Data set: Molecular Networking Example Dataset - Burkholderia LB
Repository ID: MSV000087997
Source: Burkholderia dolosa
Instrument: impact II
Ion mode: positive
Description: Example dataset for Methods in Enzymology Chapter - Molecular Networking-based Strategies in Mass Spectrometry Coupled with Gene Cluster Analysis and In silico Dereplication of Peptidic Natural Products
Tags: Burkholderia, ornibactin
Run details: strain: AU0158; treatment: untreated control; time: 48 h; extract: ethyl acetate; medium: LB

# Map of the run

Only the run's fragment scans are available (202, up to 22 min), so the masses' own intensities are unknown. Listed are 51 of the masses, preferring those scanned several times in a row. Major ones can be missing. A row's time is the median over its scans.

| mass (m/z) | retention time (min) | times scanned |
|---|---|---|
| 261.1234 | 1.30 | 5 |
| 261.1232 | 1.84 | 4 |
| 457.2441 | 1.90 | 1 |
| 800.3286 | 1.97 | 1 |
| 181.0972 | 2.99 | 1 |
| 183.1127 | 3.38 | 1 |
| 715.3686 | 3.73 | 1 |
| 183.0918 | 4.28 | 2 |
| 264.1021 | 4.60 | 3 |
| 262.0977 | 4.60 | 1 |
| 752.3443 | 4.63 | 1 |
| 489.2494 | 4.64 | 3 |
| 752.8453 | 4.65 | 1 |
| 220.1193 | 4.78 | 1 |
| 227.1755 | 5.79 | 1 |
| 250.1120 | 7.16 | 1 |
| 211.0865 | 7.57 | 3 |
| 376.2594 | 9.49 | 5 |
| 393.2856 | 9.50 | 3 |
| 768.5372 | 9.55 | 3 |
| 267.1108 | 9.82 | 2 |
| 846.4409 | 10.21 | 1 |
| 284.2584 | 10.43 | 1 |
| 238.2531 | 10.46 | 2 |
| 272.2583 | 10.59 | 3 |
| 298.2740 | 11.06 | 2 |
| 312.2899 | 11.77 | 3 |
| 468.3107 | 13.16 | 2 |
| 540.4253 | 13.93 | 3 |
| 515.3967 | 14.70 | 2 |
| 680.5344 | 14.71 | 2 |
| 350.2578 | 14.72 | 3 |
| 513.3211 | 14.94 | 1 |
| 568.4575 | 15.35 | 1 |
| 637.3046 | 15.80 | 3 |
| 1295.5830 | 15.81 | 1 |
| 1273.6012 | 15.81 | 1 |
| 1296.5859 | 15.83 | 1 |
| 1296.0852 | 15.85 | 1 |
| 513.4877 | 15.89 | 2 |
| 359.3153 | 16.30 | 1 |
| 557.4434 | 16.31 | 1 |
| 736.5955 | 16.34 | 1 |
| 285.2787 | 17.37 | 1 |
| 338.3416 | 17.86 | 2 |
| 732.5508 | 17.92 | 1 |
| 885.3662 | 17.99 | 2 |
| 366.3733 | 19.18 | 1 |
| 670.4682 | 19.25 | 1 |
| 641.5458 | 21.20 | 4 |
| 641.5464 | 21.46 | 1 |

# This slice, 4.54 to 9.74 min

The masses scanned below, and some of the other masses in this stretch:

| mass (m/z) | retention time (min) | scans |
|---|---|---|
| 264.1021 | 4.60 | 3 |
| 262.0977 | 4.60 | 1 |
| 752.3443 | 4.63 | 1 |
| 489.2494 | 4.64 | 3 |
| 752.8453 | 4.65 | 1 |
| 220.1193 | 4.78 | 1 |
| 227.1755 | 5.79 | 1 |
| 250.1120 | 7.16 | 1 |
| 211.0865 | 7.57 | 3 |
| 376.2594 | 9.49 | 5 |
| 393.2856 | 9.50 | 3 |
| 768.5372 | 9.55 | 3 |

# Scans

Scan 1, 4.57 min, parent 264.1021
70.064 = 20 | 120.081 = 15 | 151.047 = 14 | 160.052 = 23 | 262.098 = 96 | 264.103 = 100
Low-mass fragments fit 120.081 C8H10N+, 70.064 C4H8N+. Possible markers: 120.081 (phenylalanine immonium), 70.064 (proline immonium).

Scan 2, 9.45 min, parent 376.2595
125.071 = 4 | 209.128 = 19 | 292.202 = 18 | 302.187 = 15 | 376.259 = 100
[M+H]+ of C21H33N3O3, probably CC(C)(C)C(=O)Nc1cc(NC(=O)C(C)(C)C)cc(NC(=O)C(C)(C)C)c1. Confidence 0.72. Likely class: Benzene and substituted derivatives.
Peak formulas, by exact mass:
m/z 125.071 C6H9N2O+
m/z 209.128 C11H17N2O2+
m/z 302.187 C17H24N3O2+ (C4H10O lost)
m/z 376.259 C21H34N3O3+ precursor
Chance of each structure for C21H33N3O3 [M+H]+:
CC(C)(C)C(=O)Nc1cc(NC(=O)C(C)(C)C)cc(NC(=O)C(C)(C)C)c1 0.72
something else 0.28

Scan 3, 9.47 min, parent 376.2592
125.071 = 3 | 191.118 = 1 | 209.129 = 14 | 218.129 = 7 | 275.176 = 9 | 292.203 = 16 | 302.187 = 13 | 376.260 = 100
Tentatively CC(C)(C)C(=O)Nc1cc(NC(=O)C(C)(C)C)cc(NC(=O)C(C)(C)C)c1 (C21H33N3O3, [M+H]+). Confidence 0.69. Likely class: Benzene and substituted derivatives.
Peak formulas, by exact mass:
m/z 125.071 C6H9N2O+
m/z 191.118 C11H15N2O+
m/z 209.129 C11H17N2O2+
m/z 218.129 C12H16N3O+
m/z 275.176 C16H23N2O2+
m/z 302.187 C17H24N3O2+ (C4H10O lost)
m/z 376.260 C21H34N3O3+ precursor
Chance of each structure for C21H33N3O3 [M+H]+:
CC(C)(C)C(=O)Nc1cc(NC(=O)C(C)(C)C)cc(NC(=O)C(C)(C)C)c1 0.69
something else 0.31

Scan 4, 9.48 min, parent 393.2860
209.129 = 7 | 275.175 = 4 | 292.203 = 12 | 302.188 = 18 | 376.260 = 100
Comes out with scan 2, and together they fit one molecule, C21H33N3O3, as [M+H]+ there and [M+NH4]+ here. Tentatively CC(C)(C)C(=O)Nc1cc(NC(=O)C(C)(C)C)cc(NC(=O)C(C)(C)C)c1 (C21H33N3O3, [M+NH4]+). Confidence 0.65. Likely class: Benzene and substituted derivatives.
Peak formulas, by exact mass:
m/z 209.129 C11H17N2O2+
m/z 275.175 C16H23N2O2+
m/z 292.203 C16H26N3O2+
m/z 376.260 C21H34N3O3+ (NH3 lost)
Chance of each structure for C21H33N3O3 [M+NH4]+:
CC(C)(C)C(=O)Nc1cc(NC(=O)C(C)(C)C)cc(NC(=O)C(C)(C)C)c1 0.65
N-[3,5-bis(2-methylbutanoylamino)phenyl]-2-methylbutanamide, CCC(C)C(=O)Nc1cc(NC(=O)C(C)CC)cc(NC(=O)C(C)CC)c1 0.05
something else 0.30

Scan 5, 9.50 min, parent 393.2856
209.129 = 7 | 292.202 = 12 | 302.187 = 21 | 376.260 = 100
Elutes with scan 2, and together they fit one molecule, C21H33N3O3, as [M+H]+ there and [M+NH4]+ here. Tentatively CC(C)(C)C(=O)Nc1cc(NC(=O)C(C)(C)C)cc(NC(=O)C(C)(C)C)c1 (C21H33N3O3, [M+NH4]+). Confidence 0.65. Likely class: Benzene and substituted derivatives.
Peak formulas, by exact mass:
m/z 209.129 C11H17N2O2+
m/z 292.202 C16H26N3O2+
m/z 376.260 C21H34N3O3+ (NH3 lost)
Chance of each structure for C21H33N3O3 [M+NH4]+:
CC(C)(C)C(=O)Nc1cc(NC(=O)C(C)(C)C)cc(NC(=O)C(C)(C)C)c1 0.65
N-[3,5-bis(2-methylbutanoylamino)phenyl]-2-methylbutanamide, CCC(C)C(=O)Nc1cc(NC(=O)C(C)CC)cc(NC(=O)C(C)CC)c1 0.05
something else 0.30

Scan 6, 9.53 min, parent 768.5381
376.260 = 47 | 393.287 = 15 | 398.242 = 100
Appears at about the same time as scan 2, and together they fit one molecule, C21H33N3O3, as [M+H]+ there and [2M+NH4]+ here. Tentatively CC(C)(C)C(=O)Nc1cc(NC(=O)C(C)(C)C)cc(NC(=O)C(C)(C)C)c1 (C21H33N3O3, [2M+NH4]+). Confidence 0.54. Likely class: Benzene and substituted derivatives. Another ion of the same compound would help confirm this.

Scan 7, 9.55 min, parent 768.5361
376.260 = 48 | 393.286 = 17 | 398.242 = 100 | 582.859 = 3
Elutes with scan 2, and together they fit one molecule, C21H33N3O3, as [M+H]+ there and [2M+NH4]+ here. Tentatively CC(C)(C)C(=O)Nc1cc(NC(=O)C(C)(C)C)cc(NC(=O)C(C)(C)C)c1 (C21H33N3O3, [2M+NH4]+). Confidence 0.55. Likely class: Benzene and substituted derivatives. Another ion of the same compound would help confirm this.

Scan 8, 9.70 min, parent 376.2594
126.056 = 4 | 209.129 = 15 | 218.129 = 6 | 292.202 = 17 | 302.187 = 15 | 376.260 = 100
Tentatively CC(C)(C)C(=O)Nc1cc(NC(=O)C(C)(C)C)cc(NC(=O)C(C)(C)C)c1 (C21H33N3O3, [M+H]+). Confidence 0.68.
Peak formulas, by exact mass:
m/z 126.056 C6H8NO2+
m/z 209.129 C11H17N2O2+
m/z 218.129 C12H16N3O+
m/z 302.187 C17H24N3O2+ (C4H10O lost)
m/z 376.260 C21H34N3O3+ precursor
Chance of each structure for C21H33N3O3 [M+H]+:
CC(C)(C)C(=O)Nc1cc(NC(=O)C(C)(C)C)cc(NC(=O)C(C)(C)C)c1 0.68
N-[3,5-bis(2-methylbutanoylamino)phenyl]-2-methylbutanamide, CCC(C)C(=O)Nc1cc(NC(=O)C(C)CC)cc(NC(=O)C(C)CC)c1 0.06
N-[3,5-bis(3-methylbutanoylamino)phenyl]-3-methylbutanamide, CC(C)CC(=O)Nc1cc(NC(=O)CC(C)C)cc(NC(=O)CC(C)C)c1 0.03
something else 0.23

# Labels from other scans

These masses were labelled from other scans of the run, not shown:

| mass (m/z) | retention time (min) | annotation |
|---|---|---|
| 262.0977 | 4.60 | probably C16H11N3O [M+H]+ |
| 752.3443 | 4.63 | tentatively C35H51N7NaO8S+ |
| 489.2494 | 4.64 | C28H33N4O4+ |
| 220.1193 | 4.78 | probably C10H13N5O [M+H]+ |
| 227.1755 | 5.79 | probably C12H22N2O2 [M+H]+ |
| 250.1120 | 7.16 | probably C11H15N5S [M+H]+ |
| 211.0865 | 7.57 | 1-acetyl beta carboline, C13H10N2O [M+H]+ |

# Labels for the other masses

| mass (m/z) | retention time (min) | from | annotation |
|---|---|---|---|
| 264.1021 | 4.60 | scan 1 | unlabelled |
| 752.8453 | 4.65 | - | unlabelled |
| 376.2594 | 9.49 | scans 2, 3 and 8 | likely CC(C)(C)C(=O)Nc1cc(NC(=O)C(C)(C)C)cc(NC(=O)C(C)(C)C)c1, C21H33N3O3 [M+H]+, usually a lab contaminant |
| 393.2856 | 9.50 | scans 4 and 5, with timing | probably [M+NH4]+ of the molecule that gives 376.2594 (C21H33N3O3), usually a lab contaminant |
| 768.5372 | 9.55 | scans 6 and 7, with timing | probably [2M+NH4]+ of the molecule that gives 376.2594 (C21H33N3O3), usually a lab contaminant |

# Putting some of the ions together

- At 9.49 min, 3 masses probably come from one molecule, likely CC(C)(C)C(=O)Nc1cc(NC(=O)C(C)(C)C)cc(NC(=O)C(C)(C)C)c1 (C21H33N3O3), usually a lab contaminant: 376.2594 [M+H]+, 393.2856 [M+NH4]+ and 768.5372 [2M+NH4]+.